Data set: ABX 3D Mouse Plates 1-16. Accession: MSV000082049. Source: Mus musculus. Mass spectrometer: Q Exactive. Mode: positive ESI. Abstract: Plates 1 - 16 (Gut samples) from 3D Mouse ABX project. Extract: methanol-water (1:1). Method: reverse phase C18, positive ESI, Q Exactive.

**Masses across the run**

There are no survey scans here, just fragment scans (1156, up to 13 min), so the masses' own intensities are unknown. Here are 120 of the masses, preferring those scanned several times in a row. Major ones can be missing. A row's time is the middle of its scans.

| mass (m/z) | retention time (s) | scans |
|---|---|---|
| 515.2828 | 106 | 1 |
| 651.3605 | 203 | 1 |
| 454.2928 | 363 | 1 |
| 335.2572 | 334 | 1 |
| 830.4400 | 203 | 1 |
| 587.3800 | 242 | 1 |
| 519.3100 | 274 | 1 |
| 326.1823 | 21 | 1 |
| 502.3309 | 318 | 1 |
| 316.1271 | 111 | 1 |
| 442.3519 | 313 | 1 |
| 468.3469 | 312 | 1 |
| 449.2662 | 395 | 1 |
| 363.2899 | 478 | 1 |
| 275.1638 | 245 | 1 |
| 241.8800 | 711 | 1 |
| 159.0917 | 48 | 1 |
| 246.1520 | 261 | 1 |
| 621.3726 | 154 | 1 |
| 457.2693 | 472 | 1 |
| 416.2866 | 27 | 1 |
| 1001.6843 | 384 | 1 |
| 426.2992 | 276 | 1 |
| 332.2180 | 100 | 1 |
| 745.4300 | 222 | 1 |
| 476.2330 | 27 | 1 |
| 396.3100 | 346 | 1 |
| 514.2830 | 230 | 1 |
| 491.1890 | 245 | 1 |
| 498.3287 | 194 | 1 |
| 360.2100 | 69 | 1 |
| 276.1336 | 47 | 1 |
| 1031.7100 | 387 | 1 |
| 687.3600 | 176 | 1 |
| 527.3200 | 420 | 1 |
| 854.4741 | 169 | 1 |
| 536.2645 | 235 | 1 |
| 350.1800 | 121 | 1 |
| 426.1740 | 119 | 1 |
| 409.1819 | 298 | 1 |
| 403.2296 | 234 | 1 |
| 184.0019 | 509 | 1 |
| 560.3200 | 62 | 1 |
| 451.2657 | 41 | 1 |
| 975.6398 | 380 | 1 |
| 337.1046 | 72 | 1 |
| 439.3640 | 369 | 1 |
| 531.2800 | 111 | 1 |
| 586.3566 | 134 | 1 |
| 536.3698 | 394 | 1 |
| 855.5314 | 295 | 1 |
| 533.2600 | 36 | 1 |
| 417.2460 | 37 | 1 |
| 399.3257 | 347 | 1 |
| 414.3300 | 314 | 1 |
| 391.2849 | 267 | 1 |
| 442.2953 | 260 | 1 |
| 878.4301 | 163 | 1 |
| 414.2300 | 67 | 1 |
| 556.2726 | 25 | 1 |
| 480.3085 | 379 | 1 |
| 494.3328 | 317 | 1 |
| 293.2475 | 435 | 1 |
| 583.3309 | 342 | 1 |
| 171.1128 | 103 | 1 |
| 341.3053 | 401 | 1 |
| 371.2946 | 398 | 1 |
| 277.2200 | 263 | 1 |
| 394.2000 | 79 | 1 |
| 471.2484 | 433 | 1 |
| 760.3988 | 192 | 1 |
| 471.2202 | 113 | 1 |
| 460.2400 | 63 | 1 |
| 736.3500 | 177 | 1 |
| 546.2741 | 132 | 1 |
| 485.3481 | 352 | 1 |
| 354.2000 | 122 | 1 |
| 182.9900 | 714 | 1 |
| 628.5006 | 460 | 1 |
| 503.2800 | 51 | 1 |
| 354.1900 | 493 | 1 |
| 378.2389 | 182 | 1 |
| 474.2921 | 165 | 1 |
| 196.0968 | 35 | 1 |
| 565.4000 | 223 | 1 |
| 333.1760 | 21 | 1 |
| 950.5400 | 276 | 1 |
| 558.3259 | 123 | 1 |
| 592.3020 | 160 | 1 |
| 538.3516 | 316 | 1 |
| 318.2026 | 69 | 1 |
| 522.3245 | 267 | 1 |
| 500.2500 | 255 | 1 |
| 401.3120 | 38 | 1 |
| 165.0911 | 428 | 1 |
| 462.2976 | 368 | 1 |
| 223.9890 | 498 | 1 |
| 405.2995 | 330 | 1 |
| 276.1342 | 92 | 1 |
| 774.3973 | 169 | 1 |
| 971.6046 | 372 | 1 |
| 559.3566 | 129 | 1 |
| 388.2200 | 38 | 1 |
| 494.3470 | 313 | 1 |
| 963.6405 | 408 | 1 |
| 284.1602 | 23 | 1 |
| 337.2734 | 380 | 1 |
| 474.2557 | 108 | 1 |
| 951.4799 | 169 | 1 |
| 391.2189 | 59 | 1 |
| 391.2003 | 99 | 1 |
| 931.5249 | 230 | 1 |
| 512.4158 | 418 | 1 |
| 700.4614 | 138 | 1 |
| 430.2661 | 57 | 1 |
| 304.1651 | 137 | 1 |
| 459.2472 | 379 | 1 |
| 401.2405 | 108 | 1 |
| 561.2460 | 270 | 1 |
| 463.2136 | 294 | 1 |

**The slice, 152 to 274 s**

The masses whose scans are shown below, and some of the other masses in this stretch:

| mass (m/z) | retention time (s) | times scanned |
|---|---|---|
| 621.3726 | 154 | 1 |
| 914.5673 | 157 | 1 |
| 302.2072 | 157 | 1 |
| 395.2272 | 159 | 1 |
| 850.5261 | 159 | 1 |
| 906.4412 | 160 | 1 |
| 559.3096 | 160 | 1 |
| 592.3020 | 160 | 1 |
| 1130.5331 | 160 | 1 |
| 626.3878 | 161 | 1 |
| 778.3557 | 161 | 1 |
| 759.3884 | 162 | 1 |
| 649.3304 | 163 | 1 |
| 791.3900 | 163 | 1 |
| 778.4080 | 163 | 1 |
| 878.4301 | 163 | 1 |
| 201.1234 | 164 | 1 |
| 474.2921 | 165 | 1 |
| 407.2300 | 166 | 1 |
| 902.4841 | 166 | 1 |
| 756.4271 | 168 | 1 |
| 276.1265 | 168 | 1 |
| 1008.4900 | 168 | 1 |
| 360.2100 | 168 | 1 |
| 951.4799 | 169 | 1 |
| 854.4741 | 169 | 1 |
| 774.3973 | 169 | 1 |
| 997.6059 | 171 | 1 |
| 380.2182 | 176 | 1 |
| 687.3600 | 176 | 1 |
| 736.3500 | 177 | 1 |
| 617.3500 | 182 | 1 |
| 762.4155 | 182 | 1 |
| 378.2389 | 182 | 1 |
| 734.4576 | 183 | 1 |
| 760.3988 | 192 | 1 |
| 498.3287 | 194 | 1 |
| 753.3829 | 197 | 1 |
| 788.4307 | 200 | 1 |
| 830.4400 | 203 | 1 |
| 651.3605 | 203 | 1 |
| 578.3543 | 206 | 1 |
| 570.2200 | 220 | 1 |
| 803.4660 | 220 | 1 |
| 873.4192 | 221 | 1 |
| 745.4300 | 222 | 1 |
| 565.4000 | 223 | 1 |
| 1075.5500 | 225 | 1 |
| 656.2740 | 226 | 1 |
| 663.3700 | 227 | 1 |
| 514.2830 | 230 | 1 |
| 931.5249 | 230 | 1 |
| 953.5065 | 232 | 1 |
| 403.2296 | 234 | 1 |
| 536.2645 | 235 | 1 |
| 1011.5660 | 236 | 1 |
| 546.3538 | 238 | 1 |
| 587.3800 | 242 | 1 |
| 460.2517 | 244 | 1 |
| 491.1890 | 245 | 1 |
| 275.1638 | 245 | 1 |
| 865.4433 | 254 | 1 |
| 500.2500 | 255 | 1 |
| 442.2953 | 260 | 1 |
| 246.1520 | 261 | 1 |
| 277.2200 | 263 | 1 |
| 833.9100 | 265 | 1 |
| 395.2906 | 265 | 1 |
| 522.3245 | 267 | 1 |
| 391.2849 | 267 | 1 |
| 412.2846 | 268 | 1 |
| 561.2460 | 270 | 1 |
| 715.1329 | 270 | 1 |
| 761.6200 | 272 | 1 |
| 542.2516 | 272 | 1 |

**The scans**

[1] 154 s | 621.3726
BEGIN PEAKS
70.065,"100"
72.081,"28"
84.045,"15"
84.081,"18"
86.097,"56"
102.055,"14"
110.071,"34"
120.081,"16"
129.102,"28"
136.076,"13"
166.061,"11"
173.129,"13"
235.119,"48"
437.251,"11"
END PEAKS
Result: Ion C29H49N8O7+, likely [M+H]+ of C29H48N8O7; structure open.
Annotated peaks:
  437.251 C20H33N6O5+
  235.119 C11H15N4O2+
  173.129 C8H17N2O2+
  166.061 C7H8N3O2+
  136.076 C8H10NO+
  120.081 C8H10N+
  110.071 C5H8N3+
  102.055 C4H8NO2+
  86.097 C5H12N+
  84.081 C5H10N+
  84.045 C4H6NO+
  72.081 C4H10N+
  70.065 C4H8N+

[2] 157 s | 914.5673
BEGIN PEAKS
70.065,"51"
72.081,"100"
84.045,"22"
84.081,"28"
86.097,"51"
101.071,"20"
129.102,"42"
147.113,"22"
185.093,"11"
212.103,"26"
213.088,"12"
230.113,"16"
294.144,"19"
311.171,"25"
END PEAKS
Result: Ion formula probably C41H76N11O12+.
Annotated peaks:
  230.113 C7H14N6O3+•
  213.088 C9H13N2O4+
  212.103 C9H14N3O3+
  185.093 C8H13N2O3+
  147.113 C6H15N2O2+
  101.071 C4H9N2O+
  86.097 C5H12N+
  84.081 C5H10N+
  84.045 C4H6NO+
  72.081 C4H10N+
  70.065 C4H8N+

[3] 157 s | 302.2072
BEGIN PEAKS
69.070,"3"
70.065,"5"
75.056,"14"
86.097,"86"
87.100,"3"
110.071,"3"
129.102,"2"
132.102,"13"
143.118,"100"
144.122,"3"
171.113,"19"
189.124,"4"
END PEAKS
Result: Ion C14H28N3O4+, likely [M+H]+ of C14H27N3O4; structure open.
Annotated peaks:
  171.113 C8H15N2O2+
  143.118 C7H15N2O+
  132.102 C6H14NO2+
  86.097 C5H12N+
  75.056 C2H7N2O+
  70.065 C4H8N+
Candidates for C14H27N3O4 [M+H]+, with the chance of each:
  0.17 Gly-Ile-Ile, CCC(C)C(NC(=O)C(NC(=O)CN)C(C)CC)C(=O)O
  0.05 Gly-Leu-Ile, CCC(C)C(NC(=O)C(CC(C)C)NC(=O)CN)C(=O)O
  0.04 Gly-Ile-Leu, CCC(C)C(NC(=O)CN)C(=O)NC(CC(C)C)C(=O)O
  0.74 something else

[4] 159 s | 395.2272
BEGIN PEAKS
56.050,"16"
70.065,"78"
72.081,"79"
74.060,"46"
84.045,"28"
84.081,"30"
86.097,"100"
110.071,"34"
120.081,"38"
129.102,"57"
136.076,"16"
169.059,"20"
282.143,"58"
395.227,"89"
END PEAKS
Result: Ion formula probably C17H32N4NaO5+.
Annotated peaks:
  395.227 C17H32N4NaO5+ precursor
  282.143 C11H21N3NaO4+
  169.059 C5H10N2NaO3+
  136.076 C8H10NO+
  120.081 C8H10N+
  110.071 C5H8N3+
  86.097 C5H12N+
  84.081 C5H10N+
  84.045 C4H6NO+
  74.060 C3H8NO+
  72.081 C4H10N+
  70.065 C4H8N+
  56.050 C3H6N+

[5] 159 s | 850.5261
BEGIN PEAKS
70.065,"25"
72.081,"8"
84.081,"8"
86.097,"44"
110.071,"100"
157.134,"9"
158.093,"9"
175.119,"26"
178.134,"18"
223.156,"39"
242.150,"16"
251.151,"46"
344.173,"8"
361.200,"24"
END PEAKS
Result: Small ions: 158.093 C6H12N3O2+, 157.134 C8H17N2O+, 110.071 C5H8N3+, 86.097 C5H12N+, 84.081 C5H10N+, 72.081 C4H10N+, 70.065 C4H8N+. Commonly read as 110.071 (histidine immonium), 86.097 (leucine or isoleucine immonium), 70.065 (proline immonium), though other structures fit.

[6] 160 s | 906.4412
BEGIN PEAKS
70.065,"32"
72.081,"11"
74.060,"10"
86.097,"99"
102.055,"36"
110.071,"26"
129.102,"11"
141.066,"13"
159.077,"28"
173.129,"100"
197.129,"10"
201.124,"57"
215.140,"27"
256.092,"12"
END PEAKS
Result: Ion C37H64N9O17+, likely [M+H]+ of C37H63N9O17; structure open.
Annotated peaks:
  256.092 C8H12N6O4+•
  215.140 C10H19N2O3+
  201.124 C9H17N2O3+
  197.129 C10H17N2O2+
  173.129 C8H17N2O2+
  159.077 C6H11N2O3+
  141.066 C6H9N2O2+
  110.071 C5H8N3+
  102.055 C4H8NO2+
  86.097 C5H12N+
  74.060 C3H8NO+
  72.081 C4H10N+
  70.065 C4H8N+

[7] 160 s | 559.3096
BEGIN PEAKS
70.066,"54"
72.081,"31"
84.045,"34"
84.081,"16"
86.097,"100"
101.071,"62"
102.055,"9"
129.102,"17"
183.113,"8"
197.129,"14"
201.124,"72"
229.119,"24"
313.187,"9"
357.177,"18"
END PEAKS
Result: Ion C24H43N6O9+, likely [M+H]+ of C24H42N6O9; structure open.
Annotated peaks:
  357.177 C15H25N4O6+
  229.119 C10H17N2O4+
  201.124 C9H17N2O3+
  197.129 C10H17N2O2+
  183.113 C9H15N2O2+
  102.055 C4H8NO2+
  101.071 C4H9N2O+
  86.097 C5H12N+
  84.081 C5H10N+
  84.045 C4H6NO+
  72.081 C4H10N+
  70.066 C4H8N+
Candidates for C24H42N6O9 [M+H]+, with the chance of each:
  0.10 CC(C)CC(NC(=O)C(N)CC(=O)O)C(=O)NC(CCC(N)=O)C(=O)NC(CC(C)C)C(=O)NC(C)C(=O)O (in silico)
  0.90 something else

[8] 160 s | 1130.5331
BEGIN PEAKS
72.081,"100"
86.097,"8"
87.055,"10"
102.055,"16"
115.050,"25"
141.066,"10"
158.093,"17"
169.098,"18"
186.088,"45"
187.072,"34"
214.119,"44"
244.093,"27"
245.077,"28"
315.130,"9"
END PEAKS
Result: Small ions: 169.098 C8H13N2O2+, 141.066 C6H9N2O2+, 115.050 C4H7N2O2+, 102.055 C4H8NO2+, 87.055 C3H7N2O+, 86.097 C5H12N+, 72.081 C4H10N+.

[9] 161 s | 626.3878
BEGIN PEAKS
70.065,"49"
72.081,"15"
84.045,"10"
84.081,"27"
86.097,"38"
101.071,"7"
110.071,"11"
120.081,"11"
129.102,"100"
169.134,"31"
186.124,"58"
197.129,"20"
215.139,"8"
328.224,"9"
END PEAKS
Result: Ion formula probably C29H52N7O8+.
Annotated peaks:
  215.139 C10H19N2O3+
  197.129 C10H17N2O2+
  186.124 C8H16N3O2+
  169.134 C9H17N2O+
  120.081 C8H10N+
  110.071 C5H8N3+
  101.071 C4H9N2O+
  86.097 C5H12N+
  84.081 C5H10N+
  84.045 C4H6NO+
  72.081 C4H10N+
  70.065 C4H8N+

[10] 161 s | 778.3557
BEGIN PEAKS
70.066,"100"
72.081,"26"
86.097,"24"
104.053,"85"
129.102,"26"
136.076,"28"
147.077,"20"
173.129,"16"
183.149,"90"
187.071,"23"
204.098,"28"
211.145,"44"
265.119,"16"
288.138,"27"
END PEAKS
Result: Small ions: 173.129 C8H17N2O2+, 147.077 C5H11N2O3+, 136.076 C8H10NO+, 86.097 C5H12N+, 72.081 C4H10N+, 70.066 C4H8N+. Commonly read as 136.076 (tyrosine immonium), 86.097 (leucine or isoleucine immonium), 70.066 (proline immonium), though other structures fit.

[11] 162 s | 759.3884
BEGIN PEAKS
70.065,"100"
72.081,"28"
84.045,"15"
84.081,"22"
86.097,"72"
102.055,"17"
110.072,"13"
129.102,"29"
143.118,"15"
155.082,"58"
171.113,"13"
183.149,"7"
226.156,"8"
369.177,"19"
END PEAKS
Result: Small ions: 171.113 C8H15N2O2+, 155.082 C7H11N2O2+, 143.118 C7H15N2O+, 110.072 C5H8N3+, 102.055 C4H8NO2+, 86.097 C5H12N+, 84.081 C5H10N+, 84.045 C4H6NO+, 72.081 C4H10N+, 70.065 C4H8N+. Commonly read as 86.097 (leucine or isoleucine immonium), 84.081 (lysine or pipecolate immonium), 70.065 (proline immonium), though other structures fit.

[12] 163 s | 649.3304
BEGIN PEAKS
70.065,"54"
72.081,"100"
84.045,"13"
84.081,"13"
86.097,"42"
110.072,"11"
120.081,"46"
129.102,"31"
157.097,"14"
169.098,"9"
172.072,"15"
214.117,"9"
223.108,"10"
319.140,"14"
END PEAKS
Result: Ion C29H45N8O9+, likely [M+H]+ of C29H44N8O9; structure open.
Annotated peaks:
  223.108 C11H15N2O3+
  172.072 C6H10N3O3+
  169.098 C8H13N2O2+
  157.097 C7H13N2O2+
  120.081 C8H10N+
  110.072 C5H8N3+
  86.097 C5H12N+
  84.081 C5H10N+
  84.045 C4H6NO+
  72.081 C4H10N+
  70.065 C4H8N+

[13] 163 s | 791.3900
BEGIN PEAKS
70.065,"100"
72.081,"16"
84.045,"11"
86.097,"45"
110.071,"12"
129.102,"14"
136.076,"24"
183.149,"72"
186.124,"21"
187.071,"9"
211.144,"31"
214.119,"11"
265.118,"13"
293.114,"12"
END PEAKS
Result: Ion C36H55N8O12+, likely [M+H]+ of C36H54N8O12; structure open.
Annotated peaks:
  265.118 C13H17N2O4+
  214.119 C9H16N3O3+
  211.144 C11H19N2O2+
  187.071 C7H11N2O4+
  186.124 C8H16N3O2+
  183.149 C10H19N2O+
  136.076 C8H10NO+
  110.071 C5H8N3+
  86.097 C5H12N+
  84.045 C4H6NO+
  72.081 C4H10N+
  70.065 C4H8N+

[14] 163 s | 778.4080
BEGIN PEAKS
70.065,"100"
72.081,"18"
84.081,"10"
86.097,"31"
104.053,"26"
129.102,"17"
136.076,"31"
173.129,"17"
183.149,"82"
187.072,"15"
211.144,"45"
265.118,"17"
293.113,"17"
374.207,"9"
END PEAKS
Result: Ion formula probably C35H56N9O11+. This ion alone may not settle the call.
Annotated peaks:
  374.207 C20H28N3O4+
  293.113 C14H17N2O5+
  265.118 C13H17N2O4+
  211.144 C11H19N2O2+
  183.149 C10H19N2O+
  173.129 C8H17N2O2+
  136.076 C8H10NO+
  86.097 C5H12N+
  84.081 C5H10N+
  72.081 C4H10N+
  70.065 C4H8N+

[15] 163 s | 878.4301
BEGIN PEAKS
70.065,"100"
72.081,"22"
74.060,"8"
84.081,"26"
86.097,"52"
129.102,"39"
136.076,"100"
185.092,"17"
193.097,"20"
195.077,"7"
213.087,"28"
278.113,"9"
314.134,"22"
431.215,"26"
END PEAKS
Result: Ion C39H60N9O14+, likely [M+H]+ of C39H59N9O14; structure open.
Annotated peaks:
  314.134 C13H20N3O6+
  278.113 C13H16N3O4+
  213.087 C9H13N2O4+
  195.077 C9H11N2O3+
  193.097 C10H13N2O2+
  185.092 C8H13N2O3+
  136.076 C8H10NO+
  86.097 C5H12N+
  84.081 C5H10N+
  74.060 C3H8NO+
  72.081 C4H10N+
  70.065 C4H8N+

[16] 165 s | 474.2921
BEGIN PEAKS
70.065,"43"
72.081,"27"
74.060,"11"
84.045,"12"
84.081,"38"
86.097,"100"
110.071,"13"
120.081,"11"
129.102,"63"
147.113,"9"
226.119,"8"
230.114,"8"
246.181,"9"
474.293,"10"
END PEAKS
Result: Ion C21H40N5O7+, likely [M+H]+ of C21H39N5O7; structure open.
Annotated peaks:
  474.293 C21H40N5O7+ precursor
  246.181 C11H24N3O3+
  230.114 C9H16N3O4+
  226.119 C10H16N3O3+
  147.113 C6H15N2O2+
  120.081 C8H10N+
  110.071 C5H8N3+
  86.097 C5H12N+
  84.081 C5H10N+
  84.045 C4H6NO+
  74.060 C3H8NO+
  72.081 C4H10N+
  70.065 C4H8N+
Candidates for C21H39N5O7 [M+H]+, with the chance of each:
  0.05 CC(C)CC(N)C(=O)NC(CC(=O)O)C(=O)NC(CCCCN)C(=O)NC(C(=O)O)C(C)C (in silico)
  0.05 CC(C)CC(N)C(=O)NC(CC(=O)O)C(=O)NC(C(=O)NC(CCCCN)C(=O)O)C(C)C (in silico)
  0.90 something else

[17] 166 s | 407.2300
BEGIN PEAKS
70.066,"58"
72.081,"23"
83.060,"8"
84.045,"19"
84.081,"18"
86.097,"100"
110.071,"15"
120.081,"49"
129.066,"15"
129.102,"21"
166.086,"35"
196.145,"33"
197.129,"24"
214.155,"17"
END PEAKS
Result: [M+H]+ of C20H30N4O5; a weak lead is Gln-Ile-Phe, CCC(C)C(NC(=O)C(N)CCC(N)=O)C(=O)NC(Cc1ccccc1)C(=O)O or something close to it.
Annotated peaks:
  214.155 C10H20N3O2+
  197.129 C10H17N2O2+
  196.145 C10H18N3O+
  166.086 C9H12NO2+
  129.066 C5H9N2O2+
  120.081 C8H10N+
  110.071 C5H8N3+
  86.097 C5H12N+
  84.081 C5H10N+
  84.045 C4H6NO+
  83.060 C4H7N2+
  72.081 C4H10N+
  70.066 C4H8N+
Candidates for C20H30N4O5 [M+H]+, with the chance of each:
  0.26 Gln-Ile-Phe, CCC(C)C(NC(=O)C(N)CCC(N)=O)C(=O)NC(Cc1ccccc1)C(=O)O
  0.08 Gln-Leu-Phe, CC(C)CC(NC(=O)C(N)CCC(N)=O)C(=O)NC(Cc1ccccc1)C(=O)O
  0.66 something else

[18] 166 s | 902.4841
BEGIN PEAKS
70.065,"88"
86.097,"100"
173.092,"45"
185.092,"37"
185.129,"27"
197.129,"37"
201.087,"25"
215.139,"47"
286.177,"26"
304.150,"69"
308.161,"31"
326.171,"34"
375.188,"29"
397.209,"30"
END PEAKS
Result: Ion formula probably C39H68N9O15+.
Annotated peaks:
  308.161 C15H22N3O4+
  304.150 C12H22N3O6+
  215.139 C10H19N2O3+
  201.087 C8H13N2O4+
  197.129 C10H17N2O2+
  185.129 C9H17N2O2+
  185.092 C8H13N2O3+
  173.092 C7H13N2O3+
  86.097 C5H12N+
  70.065 C4H8N+

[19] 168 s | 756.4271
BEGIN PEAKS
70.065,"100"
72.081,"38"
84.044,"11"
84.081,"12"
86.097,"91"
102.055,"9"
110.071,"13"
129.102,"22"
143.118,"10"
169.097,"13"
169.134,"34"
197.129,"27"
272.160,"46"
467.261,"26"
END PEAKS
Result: Small ions: 169.134 C9H17N2O+, 169.097 C8H13N2O2+, 143.118 C7H15N2O+, 110.071 C5H8N3+, 102.055 C4H8NO2+, 86.097 C5H12N+, 84.081 C5H10N+, 84.044 C4H6NO+, 72.081 C4H10N+, 70.065 C4H8N+. Commonly read as 86.097 (leucine or isoleucine immonium), 70.065 (proline immonium), though other structures fit. Formula candidates: C37H62N3O13+, score 0.18.

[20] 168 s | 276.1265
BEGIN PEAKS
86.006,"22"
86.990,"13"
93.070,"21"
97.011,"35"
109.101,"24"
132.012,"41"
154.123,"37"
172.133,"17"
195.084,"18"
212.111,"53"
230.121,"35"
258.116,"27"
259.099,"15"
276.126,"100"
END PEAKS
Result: Tentatively 2-(7-carboxyheptyl)-1,3-thiazolidine-4-carboxylic acid, O=C(O)CCCCCCCC1NC(C(=O)O)CS1 (C12H21NO4S, [M+H]+).
Annotated peaks:
  276.126 C12H22NO4S+ precursor
  259.099 C12H19O4S+ (loss of NH3)
  258.116 C12H20NO3S+ (loss of H2O)
  230.121 C11H20NO2S+ (loss of CH2O2)
  212.111 C11H18NOS+ (loss of CH2O2 + H2O)
  195.084 C11H15OS+
  172.133 C9H18NO2+
  154.123 C9H16NO+
  132.012 C4H6NO2S+
  109.101 C8H13+
  97.011 C5H5S+
  93.070 C7H9+
  86.990 C3H3OS+
  86.006 C3H4NS+
Candidates for C12H21NO4S [M+H]+, with the chance of each:
  0.68 2-(7-carboxyheptyl)-1,3-thiazolidine-4-carboxylic acid, O=C(O)CCCCCCCC1NC(C(=O)O)CS1
  0.32 something else

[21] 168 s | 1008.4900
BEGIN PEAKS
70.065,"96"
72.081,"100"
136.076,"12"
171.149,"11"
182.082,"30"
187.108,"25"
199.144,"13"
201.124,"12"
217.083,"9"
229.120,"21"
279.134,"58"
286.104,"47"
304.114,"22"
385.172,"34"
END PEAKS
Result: Ion formula probably C45H70N9O17+.
Annotated peaks:
  304.114 C11H18N3O7+
  279.134 C14H19N2O4+
  229.120 C11H13N6+
  201.124 C9H17N2O3+
  199.144 C10H19N2O2+
  187.108 C8H15N2O3+
  182.082 C9H12NO3+
  171.149 C9H19N2O+
  136.076 C8H10NO+
  72.081 C4H10N+
  70.065 C4H8N+

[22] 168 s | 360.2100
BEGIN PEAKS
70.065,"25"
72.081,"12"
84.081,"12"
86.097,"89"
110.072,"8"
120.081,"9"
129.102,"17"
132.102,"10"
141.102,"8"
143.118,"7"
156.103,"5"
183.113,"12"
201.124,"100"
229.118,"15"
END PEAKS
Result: Small ions: 156.103 C8H14NO2+, 143.118 C7H15N2O+, 141.102 C7H13N2O+, 132.102 C6H14NO2+, 120.081 C8H10N+, 110.072 C5H8N3+, 86.097 C5H12N+, 84.081 C5H10N+, 72.081 C4H10N+, 70.065 C4H8N+. Commonly read as 86.097 (leucine or isoleucine immonium), 70.065 (proline immonium), though other structures fit.

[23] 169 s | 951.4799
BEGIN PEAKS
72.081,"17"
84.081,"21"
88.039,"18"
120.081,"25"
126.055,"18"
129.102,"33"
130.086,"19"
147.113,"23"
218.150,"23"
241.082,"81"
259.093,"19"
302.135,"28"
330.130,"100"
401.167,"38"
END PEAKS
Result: Small ions: 147.113 C6H15N2O2+, 130.086 C6H12NO2+, 126.055 C6H8NO2+, 120.081 C8H10N+, 88.039 C3H6NO2+, 84.081 C5H10N+, 72.081 C4H10N+. Commonly read as 120.081 (phenylalanine immonium), 84.081 (lysine or pipecolate immonium), though other structures fit.

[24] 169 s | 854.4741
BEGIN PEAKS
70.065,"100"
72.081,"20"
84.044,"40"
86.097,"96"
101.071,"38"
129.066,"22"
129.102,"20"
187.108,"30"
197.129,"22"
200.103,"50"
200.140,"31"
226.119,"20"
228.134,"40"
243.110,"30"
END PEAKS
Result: Ion C37H64N11O12+, likely [M+H]+ of C37H63N11O12; structure open.
Annotated peaks:
  228.134 C10H18N3O3+
  226.119 C10H16N3O3+
  200.140 C9H18N3O2+
  200.103 C8H14N3O3+
  197.129 C10H17N2O2+
  187.108 C8H15N2O3+
  129.066 C5H9N2O2+
  101.071 C4H9N2O+
  86.097 C5H12N+
  84.044 C4H6NO+
  72.081 C4H10N+
  70.065 C4H8N+

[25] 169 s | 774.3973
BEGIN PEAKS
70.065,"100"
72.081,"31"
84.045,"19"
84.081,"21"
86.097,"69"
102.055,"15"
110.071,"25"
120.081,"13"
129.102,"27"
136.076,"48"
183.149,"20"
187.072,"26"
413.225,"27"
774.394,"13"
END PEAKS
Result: Small ions: 136.076 C8H10NO+, 120.081 C8H10N+, 110.071 C5H8N3+, 102.055 C4H8NO2+, 86.097 C5H12N+, 84.081 C5H10N+, 84.045 C4H6NO+, 72.081 C4H10N+, 70.065 C4H8N+. Commonly read as 136.076 (tyrosine immonium), 110.071 (histidine immonium), 86.097 (leucine or isoleucine immonium), though other structures fit.

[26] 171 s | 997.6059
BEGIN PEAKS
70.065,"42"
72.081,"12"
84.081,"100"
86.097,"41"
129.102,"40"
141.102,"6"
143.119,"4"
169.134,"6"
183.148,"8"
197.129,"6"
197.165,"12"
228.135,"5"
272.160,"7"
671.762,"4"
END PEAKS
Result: Ion formula probably C45H81N12O13+.
Annotated peaks:
  228.135 C10H18N3O3+
  197.165 C11H21N2O+
  197.129 C10H17N2O2+
  169.134 C9H17N2O+
  143.119 C7H15N2O+
  141.102 C7H13N2O+
  86.097 C5H12N+
  84.081 C5H10N+
  72.081 C4H10N+
  70.065 C4H8N+

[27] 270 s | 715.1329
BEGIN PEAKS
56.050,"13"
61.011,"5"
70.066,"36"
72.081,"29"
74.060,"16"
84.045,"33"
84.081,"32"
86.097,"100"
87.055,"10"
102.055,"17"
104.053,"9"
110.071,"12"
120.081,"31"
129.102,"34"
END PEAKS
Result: Small ions: 120.081 C8H10N+, 110.071 C5H8N3+, 102.055 C4H8NO2+, 87.055 C3H7N2O+, 86.097 C5H12N+, 84.081 C5H10N+, 84.045 C4H6NO+, 74.060 C3H8NO+, 72.081 C4H10N+, 70.066 C4H8N+, 56.050 C3H6N+. Commonly read as 120.081 (phenylalanine immonium), 86.097 (leucine or isoleucine immonium), 84.081 (lysine or pipecolate immonium), though other structures fit.

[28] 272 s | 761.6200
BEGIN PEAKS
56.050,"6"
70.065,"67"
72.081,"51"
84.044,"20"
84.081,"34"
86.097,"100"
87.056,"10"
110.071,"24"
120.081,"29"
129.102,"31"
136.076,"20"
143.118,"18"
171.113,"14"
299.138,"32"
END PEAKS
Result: Small ions: 171.113 C8H15N2O2+, 143.118 C7H15N2O+, 136.076 C8H10NO+, 120.081 C8H10N+, 110.071 C5H8N3+, 87.056 C3H7N2O+, 86.097 C5H12N+, 84.081 C5H10N+, 84.044 C4H6NO+, 72.081 C4H10N+, 70.065 C4H8N+, 56.050 C3H6N+. Commonly read as 136.076 (tyrosine immonium), 120.081 (phenylalanine immonium), 110.071 (histidine immonium), though other structures fit.

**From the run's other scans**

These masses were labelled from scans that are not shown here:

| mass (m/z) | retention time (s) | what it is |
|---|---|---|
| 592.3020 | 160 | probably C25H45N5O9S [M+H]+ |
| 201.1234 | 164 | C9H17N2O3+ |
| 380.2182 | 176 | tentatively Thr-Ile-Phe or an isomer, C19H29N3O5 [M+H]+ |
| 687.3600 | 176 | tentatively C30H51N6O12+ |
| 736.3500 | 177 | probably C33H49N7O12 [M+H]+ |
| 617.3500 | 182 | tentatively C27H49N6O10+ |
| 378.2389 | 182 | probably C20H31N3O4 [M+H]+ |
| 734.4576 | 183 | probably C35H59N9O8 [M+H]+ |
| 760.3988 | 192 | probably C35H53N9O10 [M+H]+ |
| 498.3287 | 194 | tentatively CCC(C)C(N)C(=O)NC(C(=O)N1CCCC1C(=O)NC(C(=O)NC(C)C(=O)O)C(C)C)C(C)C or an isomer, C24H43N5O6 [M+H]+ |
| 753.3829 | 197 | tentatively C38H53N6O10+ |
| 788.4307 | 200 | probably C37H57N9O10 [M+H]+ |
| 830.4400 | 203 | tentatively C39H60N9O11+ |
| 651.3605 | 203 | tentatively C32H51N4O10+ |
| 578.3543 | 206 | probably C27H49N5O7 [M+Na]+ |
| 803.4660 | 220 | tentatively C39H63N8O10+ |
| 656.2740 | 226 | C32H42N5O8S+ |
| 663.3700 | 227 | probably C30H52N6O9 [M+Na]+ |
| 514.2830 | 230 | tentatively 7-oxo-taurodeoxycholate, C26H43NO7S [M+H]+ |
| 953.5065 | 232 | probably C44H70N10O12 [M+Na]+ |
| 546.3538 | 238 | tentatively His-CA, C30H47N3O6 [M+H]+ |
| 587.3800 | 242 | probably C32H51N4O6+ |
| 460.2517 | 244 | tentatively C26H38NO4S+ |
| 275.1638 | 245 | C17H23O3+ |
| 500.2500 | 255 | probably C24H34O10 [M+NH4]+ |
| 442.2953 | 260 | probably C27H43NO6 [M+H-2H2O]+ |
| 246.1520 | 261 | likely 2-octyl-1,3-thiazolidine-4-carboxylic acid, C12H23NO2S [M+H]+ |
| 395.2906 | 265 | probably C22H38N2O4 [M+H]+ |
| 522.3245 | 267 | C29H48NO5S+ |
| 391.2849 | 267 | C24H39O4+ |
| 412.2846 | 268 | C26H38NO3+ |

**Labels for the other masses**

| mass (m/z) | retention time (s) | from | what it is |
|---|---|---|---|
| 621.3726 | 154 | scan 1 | probably C29H48N8O7 [M+H]+ |
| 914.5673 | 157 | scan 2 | tentatively C41H76N11O12+ |
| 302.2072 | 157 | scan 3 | probably C14H27N3O4 [M+H]+ |
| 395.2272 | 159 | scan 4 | tentatively C17H32N4NaO5+ |
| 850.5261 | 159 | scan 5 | not assigned |
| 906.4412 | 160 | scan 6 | probably C37H63N9O17 [M+H]+ |
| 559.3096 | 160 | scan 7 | probably C24H42N6O9 [M+H]+ |
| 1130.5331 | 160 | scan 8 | not assigned |
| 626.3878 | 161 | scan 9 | tentatively C29H52N7O8+ |
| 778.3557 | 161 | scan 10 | not assigned |
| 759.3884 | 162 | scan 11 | not assigned |
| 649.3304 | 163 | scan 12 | probably C29H44N8O9 [M+H]+ |
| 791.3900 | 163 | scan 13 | probably C36H54N8O12 [M+H]+ |
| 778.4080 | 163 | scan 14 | tentatively C35H56N9O11+ |
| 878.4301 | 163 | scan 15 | probably C39H59N9O14 [M+H]+ |
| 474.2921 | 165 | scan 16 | probably C21H39N5O7 [M+H]+ |
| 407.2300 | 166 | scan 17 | tentatively Gln-Ile-Phe or an isomer, C20H30N4O5 [M+H]+ |
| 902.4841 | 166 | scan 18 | tentatively C39H68N9O15+ |
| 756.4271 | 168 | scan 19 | not assigned |
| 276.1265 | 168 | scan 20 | tentatively 2-(7-carboxyheptyl)-1,3-thiazolidine-4-carboxylic acid, C12H21NO4S [M+H]+ |
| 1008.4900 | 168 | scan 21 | tentatively C45H70N9O17+ |
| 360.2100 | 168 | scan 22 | not assigned |
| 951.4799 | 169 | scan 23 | not assigned |
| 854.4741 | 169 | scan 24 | probably C37H63N11O12 [M+H]+ |
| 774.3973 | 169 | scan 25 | not assigned |
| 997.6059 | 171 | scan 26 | tentatively C45H81N12O13+ |
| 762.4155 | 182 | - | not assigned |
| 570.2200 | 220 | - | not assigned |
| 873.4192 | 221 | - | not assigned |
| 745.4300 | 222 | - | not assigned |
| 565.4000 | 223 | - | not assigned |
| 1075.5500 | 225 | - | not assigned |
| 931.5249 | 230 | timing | probably [M+H]+ of the molecule that gives 953.5065 (C44H70N10O12) |
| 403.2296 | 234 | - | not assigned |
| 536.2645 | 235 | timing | probably [M+Na]+ of the molecule that gives 514.2830 (tentatively 7-oxo-taurodeoxycholate) |
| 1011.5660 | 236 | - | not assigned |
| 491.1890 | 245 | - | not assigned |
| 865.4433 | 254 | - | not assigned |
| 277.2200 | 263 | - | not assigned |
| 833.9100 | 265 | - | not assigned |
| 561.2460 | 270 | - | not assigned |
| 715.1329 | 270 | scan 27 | not assigned |
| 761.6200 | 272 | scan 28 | not assigned |
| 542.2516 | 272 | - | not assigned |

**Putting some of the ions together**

- At 230 s, 2 masses probably come from one molecule, tentatively 7-oxo-taurodeoxycholate (C26H43NO7S): 514.2830 [M+H]+ and 536.2645 [M+Na]+.
- At 232 s, 2 masses probably come from one molecule, C44H70N10O12: 953.5065 [M+Na]+ and 931.5249 [M+H]+.